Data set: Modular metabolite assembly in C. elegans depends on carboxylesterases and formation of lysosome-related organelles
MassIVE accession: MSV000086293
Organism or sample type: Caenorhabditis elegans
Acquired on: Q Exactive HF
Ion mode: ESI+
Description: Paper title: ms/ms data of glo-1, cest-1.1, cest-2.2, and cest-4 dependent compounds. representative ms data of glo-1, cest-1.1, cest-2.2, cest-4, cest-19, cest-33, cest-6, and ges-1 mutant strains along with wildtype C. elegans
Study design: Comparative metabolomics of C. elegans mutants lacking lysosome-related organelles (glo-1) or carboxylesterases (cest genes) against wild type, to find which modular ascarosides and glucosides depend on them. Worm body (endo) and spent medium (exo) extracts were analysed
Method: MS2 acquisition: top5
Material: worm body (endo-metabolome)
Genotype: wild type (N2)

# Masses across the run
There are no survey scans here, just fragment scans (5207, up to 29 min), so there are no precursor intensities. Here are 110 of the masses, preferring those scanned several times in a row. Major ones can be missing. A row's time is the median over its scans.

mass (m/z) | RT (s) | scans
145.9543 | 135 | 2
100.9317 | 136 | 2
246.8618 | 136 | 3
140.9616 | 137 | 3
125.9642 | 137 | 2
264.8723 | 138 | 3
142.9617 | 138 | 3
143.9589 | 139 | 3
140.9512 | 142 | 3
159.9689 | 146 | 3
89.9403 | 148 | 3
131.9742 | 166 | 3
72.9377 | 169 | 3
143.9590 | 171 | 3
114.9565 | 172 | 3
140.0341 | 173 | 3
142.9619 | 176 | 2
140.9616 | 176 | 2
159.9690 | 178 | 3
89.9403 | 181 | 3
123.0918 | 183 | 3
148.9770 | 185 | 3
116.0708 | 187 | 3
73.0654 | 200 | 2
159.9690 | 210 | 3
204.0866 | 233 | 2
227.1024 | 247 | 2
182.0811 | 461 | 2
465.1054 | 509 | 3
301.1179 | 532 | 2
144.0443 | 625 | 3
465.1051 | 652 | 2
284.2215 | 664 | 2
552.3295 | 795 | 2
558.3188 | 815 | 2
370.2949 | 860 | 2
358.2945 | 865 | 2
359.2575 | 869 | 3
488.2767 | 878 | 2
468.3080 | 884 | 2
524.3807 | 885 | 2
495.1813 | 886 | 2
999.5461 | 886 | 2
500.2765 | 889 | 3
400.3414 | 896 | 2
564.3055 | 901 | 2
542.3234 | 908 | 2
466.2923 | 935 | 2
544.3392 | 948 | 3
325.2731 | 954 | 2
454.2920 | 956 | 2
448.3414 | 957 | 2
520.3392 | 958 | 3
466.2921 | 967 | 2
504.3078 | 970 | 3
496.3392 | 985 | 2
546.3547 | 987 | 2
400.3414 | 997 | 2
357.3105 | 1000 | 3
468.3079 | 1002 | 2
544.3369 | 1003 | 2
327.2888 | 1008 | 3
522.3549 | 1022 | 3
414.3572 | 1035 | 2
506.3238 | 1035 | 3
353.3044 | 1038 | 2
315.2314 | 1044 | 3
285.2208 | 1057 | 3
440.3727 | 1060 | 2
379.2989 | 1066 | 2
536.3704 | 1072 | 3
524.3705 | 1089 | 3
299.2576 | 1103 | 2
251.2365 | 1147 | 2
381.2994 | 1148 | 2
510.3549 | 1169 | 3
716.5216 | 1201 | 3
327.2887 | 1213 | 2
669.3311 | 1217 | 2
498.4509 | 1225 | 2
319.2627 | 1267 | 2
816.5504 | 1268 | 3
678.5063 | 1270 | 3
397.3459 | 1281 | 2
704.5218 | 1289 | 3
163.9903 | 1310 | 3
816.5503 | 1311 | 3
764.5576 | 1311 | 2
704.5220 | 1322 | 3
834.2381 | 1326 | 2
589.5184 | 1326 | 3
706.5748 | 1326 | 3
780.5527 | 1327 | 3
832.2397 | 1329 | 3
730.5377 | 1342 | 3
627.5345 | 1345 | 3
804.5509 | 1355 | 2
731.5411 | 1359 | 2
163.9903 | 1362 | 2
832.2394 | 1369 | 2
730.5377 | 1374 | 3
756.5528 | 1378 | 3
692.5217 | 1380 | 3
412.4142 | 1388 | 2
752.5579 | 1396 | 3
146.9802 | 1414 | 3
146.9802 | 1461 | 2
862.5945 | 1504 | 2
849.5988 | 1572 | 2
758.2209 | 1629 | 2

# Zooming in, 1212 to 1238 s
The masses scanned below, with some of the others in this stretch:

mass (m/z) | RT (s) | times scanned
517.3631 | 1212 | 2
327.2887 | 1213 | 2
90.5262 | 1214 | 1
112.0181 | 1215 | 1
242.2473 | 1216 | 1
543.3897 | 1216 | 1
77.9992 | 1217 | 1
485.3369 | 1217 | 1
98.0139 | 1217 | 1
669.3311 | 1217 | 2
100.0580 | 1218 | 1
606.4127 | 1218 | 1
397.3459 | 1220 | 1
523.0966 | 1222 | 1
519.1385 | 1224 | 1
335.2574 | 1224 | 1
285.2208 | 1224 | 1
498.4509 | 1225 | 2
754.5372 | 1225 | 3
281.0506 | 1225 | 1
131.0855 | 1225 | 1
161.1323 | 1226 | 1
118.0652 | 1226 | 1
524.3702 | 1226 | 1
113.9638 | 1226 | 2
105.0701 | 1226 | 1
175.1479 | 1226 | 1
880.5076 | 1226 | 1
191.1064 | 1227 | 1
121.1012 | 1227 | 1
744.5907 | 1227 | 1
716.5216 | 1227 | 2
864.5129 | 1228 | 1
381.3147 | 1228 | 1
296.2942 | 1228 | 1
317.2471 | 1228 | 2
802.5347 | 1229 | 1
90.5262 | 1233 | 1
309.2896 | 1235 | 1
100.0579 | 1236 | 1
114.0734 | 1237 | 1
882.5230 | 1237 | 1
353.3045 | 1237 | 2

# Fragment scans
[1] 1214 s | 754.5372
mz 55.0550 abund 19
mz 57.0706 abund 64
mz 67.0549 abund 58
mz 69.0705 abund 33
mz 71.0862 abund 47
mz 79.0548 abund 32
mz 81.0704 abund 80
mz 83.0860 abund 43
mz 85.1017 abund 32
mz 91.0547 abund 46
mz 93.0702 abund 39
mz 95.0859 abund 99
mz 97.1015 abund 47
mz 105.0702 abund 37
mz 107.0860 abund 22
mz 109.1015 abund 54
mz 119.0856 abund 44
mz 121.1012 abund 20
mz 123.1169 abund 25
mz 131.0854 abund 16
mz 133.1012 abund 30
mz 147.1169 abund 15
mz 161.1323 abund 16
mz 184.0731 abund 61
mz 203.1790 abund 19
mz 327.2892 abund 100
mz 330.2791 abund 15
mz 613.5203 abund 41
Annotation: Composition C42H77NO8P+; not identified further. (p = 0.98). Likely class: Glycerophospholipids.
Peak assignments:
613.5203 C40H69O4+ (loss of C2H8NO4P)
184.0731 C5H15NO4P+
161.1323 C12H17+
147.1169 C11H15+
133.1012 C10H13+
131.0854 C10H11+
123.1169 C9H15+
121.1012 C9H13+
119.0856 C9H11+
109.1015 C8H13+
107.0860 C8H11+
105.0702 C8H9+
97.1015 C7H13+
95.0859 C7H11+
93.0702 C7H9+
91.0547 C7H7+
85.1017 C6H13+
83.0860 C6H11+
81.0704 C6H9+
79.0548 C6H7+
71.0862 C5H11+
69.0705 C5H9+
67.0549 C5H7+
57.0706 C4H9+
55.0550 C4H7+

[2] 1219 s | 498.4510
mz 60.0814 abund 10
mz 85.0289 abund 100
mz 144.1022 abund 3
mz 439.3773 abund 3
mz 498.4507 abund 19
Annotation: Lipid: CAR 23:0 (C30H59NO4, [M+H]+).
Peak assignments:
498.4507 C30H60NO4+ precursor
85.0289 C4H5O2+
60.0814 C3H10N+

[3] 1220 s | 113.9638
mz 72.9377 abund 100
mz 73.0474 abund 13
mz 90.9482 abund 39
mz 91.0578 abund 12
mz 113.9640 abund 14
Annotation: Likely iron adduct ion: FeC2H4NO+. (p = 0.97)

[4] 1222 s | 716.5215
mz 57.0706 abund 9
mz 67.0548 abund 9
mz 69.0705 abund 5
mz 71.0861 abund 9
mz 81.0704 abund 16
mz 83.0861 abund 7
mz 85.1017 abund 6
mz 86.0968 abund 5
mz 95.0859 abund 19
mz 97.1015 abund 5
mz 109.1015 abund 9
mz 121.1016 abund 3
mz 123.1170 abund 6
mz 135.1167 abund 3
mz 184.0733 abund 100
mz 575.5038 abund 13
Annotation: Composition C39H75NO8P+; not identified further. (p = 0.99). Likely class: Glycerophospholipids.
Peak assignments:
575.5038 C37H67O4+ (loss of C2H8NO4P)
184.0733 C5H15NO4P+
123.1170 C9H15+
109.1015 C8H13+
97.1015 C7H13+
95.0859 C7H11+
86.0968 C5H12N+
85.1017 C6H13+
83.0861 C6H11+
81.0704 C6H9+
71.0861 C5H11+
69.0705 C5H9+
67.0548 C5H7+
57.0706 C4H9+

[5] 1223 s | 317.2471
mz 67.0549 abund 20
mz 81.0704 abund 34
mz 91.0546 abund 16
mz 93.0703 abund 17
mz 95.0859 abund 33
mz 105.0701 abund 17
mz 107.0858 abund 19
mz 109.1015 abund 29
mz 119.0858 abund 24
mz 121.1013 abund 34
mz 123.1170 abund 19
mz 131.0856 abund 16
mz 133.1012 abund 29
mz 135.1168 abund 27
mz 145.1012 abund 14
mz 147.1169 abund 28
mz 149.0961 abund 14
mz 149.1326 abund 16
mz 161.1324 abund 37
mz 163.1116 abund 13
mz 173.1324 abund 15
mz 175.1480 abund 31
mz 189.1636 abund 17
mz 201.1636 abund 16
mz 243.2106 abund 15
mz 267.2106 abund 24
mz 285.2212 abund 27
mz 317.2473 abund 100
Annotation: Composition C21H33O2+; not identified further. (p = 1.00).
Peak assignments:
317.2473 C21H33O2+ precursor
243.2106 C18H27+ (loss of C3H6O2)
201.1636 C15H21+ (loss of C6H12O2)
189.1636 C14H21+ (loss of C7H12O2)
175.1480 C13H19+ (loss of C8H14O2)
173.1324 C13H17+ (loss of C8H16O2)
163.1116 C11H15O+ (loss of C10H18O)
161.1324 C12H17+ (loss of C9H16O2)
149.1326 C11H17+ (loss of C10H16O2)
149.0961 C10H13O+ (loss of C11H20O)
147.1169 C11H15+ (loss of C10H18O2)
145.1012 C11H13+ (loss of C10H20O2)
135.1168 C10H15+ (loss of C11H18O2)
133.1012 C10H13+ (loss of C11H20O2)
131.0856 C10H11+ (loss of C11H22O2)
123.1170 C9H15+ (loss of C12H18O2)
121.1013 C9H13+ (loss of C12H20O2)
119.0858 C9H11+ (loss of C12H22O2)
109.1015 C8H13+
107.0858 C8H11+
105.0701 C8H9+
95.0859 C7H11+
93.0703 C7H9+
91.0546 C7H7+
81.0704 C6H9+
67.0549 C5H7+

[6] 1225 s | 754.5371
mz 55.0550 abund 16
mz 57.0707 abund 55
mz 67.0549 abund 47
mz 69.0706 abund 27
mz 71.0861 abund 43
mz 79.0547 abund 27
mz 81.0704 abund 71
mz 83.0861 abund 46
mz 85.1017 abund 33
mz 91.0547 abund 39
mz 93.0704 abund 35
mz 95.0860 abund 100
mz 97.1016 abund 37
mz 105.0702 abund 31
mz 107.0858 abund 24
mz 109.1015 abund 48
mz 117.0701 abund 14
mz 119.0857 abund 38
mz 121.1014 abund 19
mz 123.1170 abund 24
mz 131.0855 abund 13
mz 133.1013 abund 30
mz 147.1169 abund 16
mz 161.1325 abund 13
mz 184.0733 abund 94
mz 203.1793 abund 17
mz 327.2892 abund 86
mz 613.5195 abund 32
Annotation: Composition C42H77NO8P+; not identified further. (p = 1.00). Likely class: Glycerophospholipids.
Peak assignments:
613.5195 C40H69O4+ (loss of C2H8NO4P)
203.1793 C15H23+
184.0733 C5H15NO4P+
161.1325 C12H17+
147.1169 C11H15+
133.1013 C10H13+
131.0855 C10H11+
123.1170 C9H15+
121.1014 C9H13+
119.0857 C9H11+
117.0701 C9H9+
109.1015 C8H13+
107.0858 C8H11+
105.0702 C8H9+
97.1016 C7H13+
95.0860 C7H11+
93.0704 C7H9+
91.0547 C7H7+
85.1017 C6H13+
83.0861 C6H11+
81.0704 C6H9+
79.0547 C6H7+
71.0861 C5H11+
69.0706 C5H9+
67.0549 C5H7+
57.0707 C4H9+
55.0550 C4H7+

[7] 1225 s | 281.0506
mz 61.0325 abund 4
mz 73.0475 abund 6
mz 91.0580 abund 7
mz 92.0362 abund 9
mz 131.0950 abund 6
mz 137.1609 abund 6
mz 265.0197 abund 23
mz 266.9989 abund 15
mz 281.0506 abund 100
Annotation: Reads as siloxane background ion. This scan alone may not settle the call. (p = 0.93)

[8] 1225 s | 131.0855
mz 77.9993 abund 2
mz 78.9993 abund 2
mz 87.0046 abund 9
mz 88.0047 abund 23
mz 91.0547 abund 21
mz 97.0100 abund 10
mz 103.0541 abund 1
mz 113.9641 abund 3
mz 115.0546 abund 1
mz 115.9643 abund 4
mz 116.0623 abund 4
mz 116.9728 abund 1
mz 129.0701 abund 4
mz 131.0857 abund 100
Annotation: Ion formula probably C10H11+.

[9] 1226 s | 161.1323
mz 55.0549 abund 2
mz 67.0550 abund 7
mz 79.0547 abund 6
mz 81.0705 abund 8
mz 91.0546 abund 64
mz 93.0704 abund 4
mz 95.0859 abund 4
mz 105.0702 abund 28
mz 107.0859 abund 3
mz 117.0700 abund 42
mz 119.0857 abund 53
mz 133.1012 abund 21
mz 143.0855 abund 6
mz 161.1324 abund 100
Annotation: Composition C12H17+; not identified further. (p = 1.00).
Peak assignments:
161.1324 C12H17+ precursor
133.1012 C10H13+ (loss of C2H4)
119.0857 C9H11+ (loss of C3H6)
117.0700 C9H9+ (loss of C3H8)
107.0859 C8H11+ (loss of C4H6)
105.0702 C8H9+ (loss of C4H8)
95.0859 C7H11+ (loss of C5H6)
93.0704 C7H9+ (loss of C5H8)
91.0546 C7H7+ (loss of C5H10)
81.0705 C6H9+ (loss of C6H8)
79.0547 C6H7+ (loss of C6H10)
67.0550 C5H7+ (loss of C7H10)

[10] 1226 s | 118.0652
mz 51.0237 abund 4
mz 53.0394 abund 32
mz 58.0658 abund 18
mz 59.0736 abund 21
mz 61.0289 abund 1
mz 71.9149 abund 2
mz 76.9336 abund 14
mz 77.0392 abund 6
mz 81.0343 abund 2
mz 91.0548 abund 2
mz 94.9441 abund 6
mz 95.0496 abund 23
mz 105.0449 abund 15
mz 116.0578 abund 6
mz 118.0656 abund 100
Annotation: Composition C8H8N+; not identified further.

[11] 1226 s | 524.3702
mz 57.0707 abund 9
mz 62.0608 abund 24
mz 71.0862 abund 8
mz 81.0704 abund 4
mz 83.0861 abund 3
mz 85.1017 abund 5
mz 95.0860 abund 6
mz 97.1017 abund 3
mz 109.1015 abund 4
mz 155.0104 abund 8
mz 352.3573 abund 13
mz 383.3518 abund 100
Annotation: Level 3: LPE 21:0 | C26H54NO7P | [M+H]+. The spectrum gives chain length, not branching or attachment site.
Peak assignments:
155.0104 C3H8O5P+
109.1015 C8H13+
95.0860 C7H11+
85.1017 C6H13+
71.0862 C5H11+
62.0608 C2H8NO+
57.0707 C4H9+

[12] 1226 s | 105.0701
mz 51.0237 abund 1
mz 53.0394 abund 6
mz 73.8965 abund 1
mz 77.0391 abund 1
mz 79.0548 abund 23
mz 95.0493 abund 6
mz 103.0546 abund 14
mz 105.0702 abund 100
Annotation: Composition C8H9+; not identified further. (p = 1.00).
Peak assignments:
105.0702 C8H9+ precursor
79.0548 C6H7+ (loss of C2H2)
77.0391 C6H5+ (loss of C2H4)
53.0394 C4H5+ (loss of C4H4)

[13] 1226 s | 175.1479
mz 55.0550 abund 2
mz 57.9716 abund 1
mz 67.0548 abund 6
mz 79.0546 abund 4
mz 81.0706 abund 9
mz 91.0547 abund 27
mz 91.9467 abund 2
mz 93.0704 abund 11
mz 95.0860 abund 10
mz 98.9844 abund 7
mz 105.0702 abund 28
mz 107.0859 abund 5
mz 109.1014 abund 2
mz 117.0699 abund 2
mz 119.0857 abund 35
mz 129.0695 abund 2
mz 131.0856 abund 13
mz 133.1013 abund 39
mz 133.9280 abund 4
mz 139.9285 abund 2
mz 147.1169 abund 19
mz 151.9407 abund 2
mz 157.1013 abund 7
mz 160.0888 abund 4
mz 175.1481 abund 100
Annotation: Composition C13H19+; not identified further. (p = 0.99).
Peak assignments:
175.1481 C13H19+ precursor
147.1169 C11H15+ (loss of C2H4)
133.1013 C10H13+ (loss of C3H6)
131.0856 C10H11+ (loss of C3H8)
119.0857 C9H11+ (loss of C4H8)
117.0699 C9H9+ (loss of C4H10)
109.1014 C8H13+ (loss of C5H6)
107.0859 C8H11+ (loss of C5H8)
105.0702 C8H9+ (loss of C5H10)
95.0860 C7H11+ (loss of C6H8)
93.0704 C7H9+ (loss of C6H10)
91.0547 C7H7+ (loss of C6H12)
81.0706 C6H9+ (loss of C7H10)
79.0546 C6H7+ (loss of C7H12)
67.0548 C5H7+ (loss of C8H12)
55.0550 C4H7+ (loss of C9H12)

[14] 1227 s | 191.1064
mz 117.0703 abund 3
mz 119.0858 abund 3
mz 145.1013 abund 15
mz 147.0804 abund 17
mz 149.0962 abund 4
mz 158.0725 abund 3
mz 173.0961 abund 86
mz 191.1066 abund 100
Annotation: Composition C12H15O2+; not identified further. (p = 1.00).
Peak assignments:
191.1066 C12H15O2+ precursor
173.0961 C12H13O+ (loss of H2O)
149.0962 C10H13O+ (loss of C2H2O)
147.0804 C10H11O+ (loss of C2H4O)
145.1013 C11H13+ (loss of CH2O2)

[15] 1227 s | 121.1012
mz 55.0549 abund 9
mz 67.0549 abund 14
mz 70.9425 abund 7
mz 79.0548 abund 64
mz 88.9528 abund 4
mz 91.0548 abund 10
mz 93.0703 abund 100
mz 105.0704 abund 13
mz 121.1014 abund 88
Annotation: Composition C9H13+; not identified further. May be an in-source fragment. (p = 1.00).
Peak assignments:
121.1014 C9H13+ precursor
105.0704 C8H9+ (loss of CH4)
93.0703 C7H9+ (loss of C2H4)
91.0548 C7H7+ (loss of C2H6)
79.0548 C6H7+ (loss of C3H6)
67.0549 C5H7+ (loss of C4H6)
55.0549 C4H7+ (loss of C5H6)

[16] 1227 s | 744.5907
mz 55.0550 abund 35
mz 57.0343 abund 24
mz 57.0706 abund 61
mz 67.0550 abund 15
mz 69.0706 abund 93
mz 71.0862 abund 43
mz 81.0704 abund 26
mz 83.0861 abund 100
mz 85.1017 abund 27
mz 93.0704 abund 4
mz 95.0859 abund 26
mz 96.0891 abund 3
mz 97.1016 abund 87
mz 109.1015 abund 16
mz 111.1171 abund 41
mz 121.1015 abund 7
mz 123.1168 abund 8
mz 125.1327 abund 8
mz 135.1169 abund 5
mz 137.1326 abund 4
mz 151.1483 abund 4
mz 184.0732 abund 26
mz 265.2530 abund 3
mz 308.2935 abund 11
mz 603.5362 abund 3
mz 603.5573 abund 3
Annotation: C42H83NO7P+; most likely C42H82NO7P as [M+H]+. No structure assigned. (p = 0.95). Likely class: Glycerophospholipids.
Peak assignments:
184.0732 C5H15NO4P+
137.1326 C10H17+
135.1169 C10H15+
125.1327 C9H17+
123.1168 C9H15+
121.1015 C9H13+
111.1171 C8H15+
109.1015 C8H13+
97.1016 C7H13+
95.0859 C7H11+
93.0704 C7H9+
85.1017 C6H13+
83.0861 C6H11+
81.0704 C6H9+
71.0862 C5H11+
69.0706 C5H9+
67.0550 C5H7+
57.0706 C4H9+
57.0343 C3H5O+
55.0550 C4H7+

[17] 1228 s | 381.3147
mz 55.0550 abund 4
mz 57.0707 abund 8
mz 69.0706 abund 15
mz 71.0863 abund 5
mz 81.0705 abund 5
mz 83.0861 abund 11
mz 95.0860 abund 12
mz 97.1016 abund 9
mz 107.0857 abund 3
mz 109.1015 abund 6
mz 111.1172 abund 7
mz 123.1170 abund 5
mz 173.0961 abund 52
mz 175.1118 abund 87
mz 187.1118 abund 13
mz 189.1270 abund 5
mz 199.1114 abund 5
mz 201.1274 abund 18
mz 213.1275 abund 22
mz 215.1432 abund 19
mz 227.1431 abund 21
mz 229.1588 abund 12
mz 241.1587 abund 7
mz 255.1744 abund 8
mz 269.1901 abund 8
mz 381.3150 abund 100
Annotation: Composition C27H41O+; not identified further. (p = 1.00). Likely class: Steroids and steroid derivatives.
Peak assignments:
381.3150 C27H41O+ precursor
269.1901 C19H25O+ (loss of C8H16)
255.1744 C18H23O+ (loss of C9H18)
241.1587 C17H21O+ (loss of C10H20)
229.1588 C16H21O+ (loss of C11H20)
227.1431 C16H19O+ (loss of C11H22)
215.1432 C15H19O+ (loss of C12H22)
213.1275 C15H17O+ (loss of C12H24)
201.1274 C14H17O+ (loss of C13H24)
187.1118 C13H15O+ (loss of C14H26)
175.1118 C12H15O+
173.0961 C12H13O+
123.1170 C9H15+
111.1172 C8H15+
109.1015 C8H13+
97.1016 C7H13+
95.0860 C7H11+
83.0861 C6H11+
81.0705 C6H9+
71.0863 C5H11+
69.0706 C5H9+
57.0707 C4H9+
55.0550 C4H7+

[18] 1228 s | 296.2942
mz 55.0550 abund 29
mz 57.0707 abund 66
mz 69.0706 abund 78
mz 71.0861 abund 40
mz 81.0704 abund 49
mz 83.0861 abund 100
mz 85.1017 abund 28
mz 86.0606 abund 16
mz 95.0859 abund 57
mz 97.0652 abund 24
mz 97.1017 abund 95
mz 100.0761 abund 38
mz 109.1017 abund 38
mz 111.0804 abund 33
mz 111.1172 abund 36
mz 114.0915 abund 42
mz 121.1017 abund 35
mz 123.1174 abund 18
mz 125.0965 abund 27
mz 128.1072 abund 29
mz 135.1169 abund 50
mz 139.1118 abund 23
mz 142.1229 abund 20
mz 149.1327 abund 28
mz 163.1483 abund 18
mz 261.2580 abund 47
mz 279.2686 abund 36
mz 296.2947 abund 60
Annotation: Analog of FA 18:1 amide; mass difference +14.0157, +CH2. That gives C19H37NO ([M+H]+). Probably one more CH2 (methylated form or homolog); the site is not known.
Peak assignments:
296.2947 C19H38NO+ precursor
279.2686 C19H35O+ (loss of NH3)
261.2580 C19H33+ (loss of H2O + NH3)
149.1327 C11H17+
142.1229 C8H16NO+ (loss of C11H22)
139.1118 C9H15O+ (loss of C10H23N)
135.1169 C10H15+
128.1072 C7H14NO+ (loss of C12H24)
125.0965 C8H13O+ (loss of C11H25N)
123.1174 C9H15+ (loss of C10H23NO)
121.1017 C9H13+
114.0915 C6H12NO+ (loss of C13H26)
111.1172 C8H15+ (loss of C11H23NO)
111.0804 C7H11O+ (loss of C12H27N)
109.1017 C8H13+ (loss of C11H25NO)
100.0761 C5H10NO+ (loss of C14H28)
97.1017 C7H13+ (loss of C12H25NO)
97.0652 C6H9O+ (loss of C13H29N)
95.0859 C7H11+
86.0606 C4H8NO+
85.1017 C6H13+
83.0861 C6H11+
81.0704 C6H9+
71.0861 C5H11+
69.0706 C5H9+
57.0707 C4H9+
55.0550 C4H7+

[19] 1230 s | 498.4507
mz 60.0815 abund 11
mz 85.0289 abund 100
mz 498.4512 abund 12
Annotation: Fragments are those of a acylcarnitine. Mass fits CAR 23:0, C30H59NO4, as [M+H]+.
Peak assignments:
498.4512 C30H60NO4+ precursor
85.0289 C4H5O2+
60.0815 C3H10N+

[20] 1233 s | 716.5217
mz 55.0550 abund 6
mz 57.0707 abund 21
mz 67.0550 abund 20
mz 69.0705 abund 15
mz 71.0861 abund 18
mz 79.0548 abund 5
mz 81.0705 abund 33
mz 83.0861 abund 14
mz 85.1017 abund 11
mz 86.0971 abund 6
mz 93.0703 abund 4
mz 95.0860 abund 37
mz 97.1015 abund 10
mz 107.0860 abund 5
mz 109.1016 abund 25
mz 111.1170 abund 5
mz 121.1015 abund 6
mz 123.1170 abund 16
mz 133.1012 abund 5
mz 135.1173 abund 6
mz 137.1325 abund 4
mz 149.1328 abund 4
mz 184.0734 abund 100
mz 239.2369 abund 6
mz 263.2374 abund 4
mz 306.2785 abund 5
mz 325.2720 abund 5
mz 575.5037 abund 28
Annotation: Composition C39H75NO8P+; not identified further. (p = 1.00). Likely class: Glycerophospholipids.
Peak assignments:
575.5037 C37H67O4+ (loss of C2H8NO4P)
239.2369 C16H31O+
184.0734 C5H15NO4P+
135.1173 C10H15+
133.1012 C10H13+
123.1170 C9H15+
121.1015 C9H13+
111.1170 C8H15+
109.1016 C8H13+
107.0860 C8H11+
97.1015 C7H13+
95.0860 C7H11+
93.0703 C7H9+
86.0971 C5H12N+
85.1017 C6H13+
83.0861 C6H11+
81.0705 C6H9+
79.0548 C6H7+
71.0861 C5H11+
69.0705 C5H9+
67.0550 C5H7+
57.0707 C4H9+
55.0550 C4H7+

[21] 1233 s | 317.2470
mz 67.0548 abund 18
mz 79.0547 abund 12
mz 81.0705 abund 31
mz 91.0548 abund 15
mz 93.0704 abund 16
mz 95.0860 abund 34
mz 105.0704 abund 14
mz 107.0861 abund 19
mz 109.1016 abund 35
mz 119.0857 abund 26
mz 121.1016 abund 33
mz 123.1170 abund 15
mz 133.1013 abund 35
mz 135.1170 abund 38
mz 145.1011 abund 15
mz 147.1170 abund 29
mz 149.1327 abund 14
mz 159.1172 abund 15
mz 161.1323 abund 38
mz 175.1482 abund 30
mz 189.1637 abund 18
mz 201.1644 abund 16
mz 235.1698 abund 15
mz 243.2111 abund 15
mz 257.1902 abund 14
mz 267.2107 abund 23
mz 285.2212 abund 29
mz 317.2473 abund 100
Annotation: Composition C21H33O2+; not identified further. (p = 1.00).
Peak assignments:
317.2473 C21H33O2+ precursor
267.2107 C20H27+
257.1902 C18H25O+ (loss of C3H8O)
243.2111 C18H27+ (loss of C3H6O2)
235.1698 C15H23O2+ (loss of C6H10)
201.1644 C15H21+ (loss of C6H12O2)
189.1637 C14H21+ (loss of C7H12O2)
175.1482 C13H19+ (loss of C8H14O2)
161.1323 C12H17+ (loss of C9H16O2)
159.1172 C12H15+ (loss of C9H18O2)
149.1327 C11H17+ (loss of C10H16O2)
147.1170 C11H15+ (loss of C10H18O2)
145.1011 C11H13+ (loss of C10H20O2)
135.1170 C10H15+ (loss of C11H18O2)
133.1013 C10H13+ (loss of C11H20O2)
123.1170 C9H15+ (loss of C12H18O2)
121.1016 C9H13+ (loss of C12H20O2)
119.0857 C9H11+ (loss of C12H22O2)
109.1016 C8H13+
107.0861 C8H11+
105.0704 C8H9+
95.0860 C7H11+
93.0704 C7H9+
91.0548 C7H7+
81.0705 C6H9+
79.0547 C6H7+
67.0548 C5H7+

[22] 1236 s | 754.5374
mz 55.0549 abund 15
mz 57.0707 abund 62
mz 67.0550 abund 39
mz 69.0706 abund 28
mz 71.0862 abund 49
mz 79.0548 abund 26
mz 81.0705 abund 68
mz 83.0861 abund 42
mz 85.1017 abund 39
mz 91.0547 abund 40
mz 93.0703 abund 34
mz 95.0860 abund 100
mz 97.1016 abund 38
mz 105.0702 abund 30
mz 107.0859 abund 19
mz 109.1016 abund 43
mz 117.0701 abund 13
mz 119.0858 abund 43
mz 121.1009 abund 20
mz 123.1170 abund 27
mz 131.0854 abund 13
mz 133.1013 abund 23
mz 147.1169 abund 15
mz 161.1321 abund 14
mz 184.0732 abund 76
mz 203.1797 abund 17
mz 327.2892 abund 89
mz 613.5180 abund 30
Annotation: Composition C42H77NO8P+; not identified further. (p = 1.00). Likely class: Glycerophospholipids.
Peak assignments:
203.1797 C15H23+
184.0732 C5H15NO4P+
161.1321 C12H17+
147.1169 C11H15+
133.1013 C10H13+
131.0854 C10H11+
123.1170 C9H15+
121.1009 C9H13+
119.0858 C9H11+
117.0701 C9H9+
109.1016 C8H13+
107.0859 C8H11+
105.0702 C8H9+
97.1016 C7H13+
95.0860 C7H11+
93.0703 C7H9+
91.0547 C7H7+
85.1017 C6H13+
83.0861 C6H11+
81.0705 C6H9+
79.0548 C6H7+
71.0862 C5H11+
69.0706 C5H9+
67.0550 C5H7+
57.0707 C4H9+
55.0549 C4H7+

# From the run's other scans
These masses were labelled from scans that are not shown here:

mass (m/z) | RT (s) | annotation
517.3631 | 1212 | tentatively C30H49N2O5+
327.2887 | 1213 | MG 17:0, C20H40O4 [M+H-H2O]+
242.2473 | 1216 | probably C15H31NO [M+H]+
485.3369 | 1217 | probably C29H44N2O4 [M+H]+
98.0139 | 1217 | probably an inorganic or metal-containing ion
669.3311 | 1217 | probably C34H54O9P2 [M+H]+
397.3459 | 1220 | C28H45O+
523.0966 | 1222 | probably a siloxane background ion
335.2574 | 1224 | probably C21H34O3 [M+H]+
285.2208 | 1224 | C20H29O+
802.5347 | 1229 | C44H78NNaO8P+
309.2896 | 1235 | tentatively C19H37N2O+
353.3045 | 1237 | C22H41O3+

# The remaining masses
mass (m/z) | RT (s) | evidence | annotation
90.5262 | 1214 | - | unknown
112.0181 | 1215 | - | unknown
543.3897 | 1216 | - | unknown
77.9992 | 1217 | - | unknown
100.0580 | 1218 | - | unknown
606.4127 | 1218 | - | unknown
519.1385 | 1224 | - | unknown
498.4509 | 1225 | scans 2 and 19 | CAR 23:0, C30H59NO4 [M+H]+
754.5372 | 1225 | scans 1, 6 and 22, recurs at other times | C42H77NO8P+ (perhaps background, or a peak's tail)
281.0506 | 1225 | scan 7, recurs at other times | probably a siloxane background ion (perhaps background, or a peak's tail)
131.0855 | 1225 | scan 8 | tentatively C10H11+
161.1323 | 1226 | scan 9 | C12H17+
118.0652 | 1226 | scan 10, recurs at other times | probably C8H8N+ (perhaps background, or a peak's tail)
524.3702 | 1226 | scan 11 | LPE 21:0, C26H54NO7P [M+H]+
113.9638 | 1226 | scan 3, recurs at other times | probably an iron adduct ion (perhaps background, or a peak's tail)
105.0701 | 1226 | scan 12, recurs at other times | C8H9+ (perhaps background, or a peak's tail)
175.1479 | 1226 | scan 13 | C13H19+
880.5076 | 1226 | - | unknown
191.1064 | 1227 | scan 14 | C12H15O2+
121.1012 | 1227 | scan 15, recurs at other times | C9H13+ (perhaps background, or a peak's tail)
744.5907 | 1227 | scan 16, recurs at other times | probably C42H82NO7P [M+H]+ (perhaps background, or a peak's tail)
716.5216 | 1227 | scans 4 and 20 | C39H75NO8P+
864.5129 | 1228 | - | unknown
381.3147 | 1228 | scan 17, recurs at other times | C27H41O+ (perhaps background, or a peak's tail)
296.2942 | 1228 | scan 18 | probably C19H37NO [M+H]+
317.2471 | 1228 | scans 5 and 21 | C21H33O2+
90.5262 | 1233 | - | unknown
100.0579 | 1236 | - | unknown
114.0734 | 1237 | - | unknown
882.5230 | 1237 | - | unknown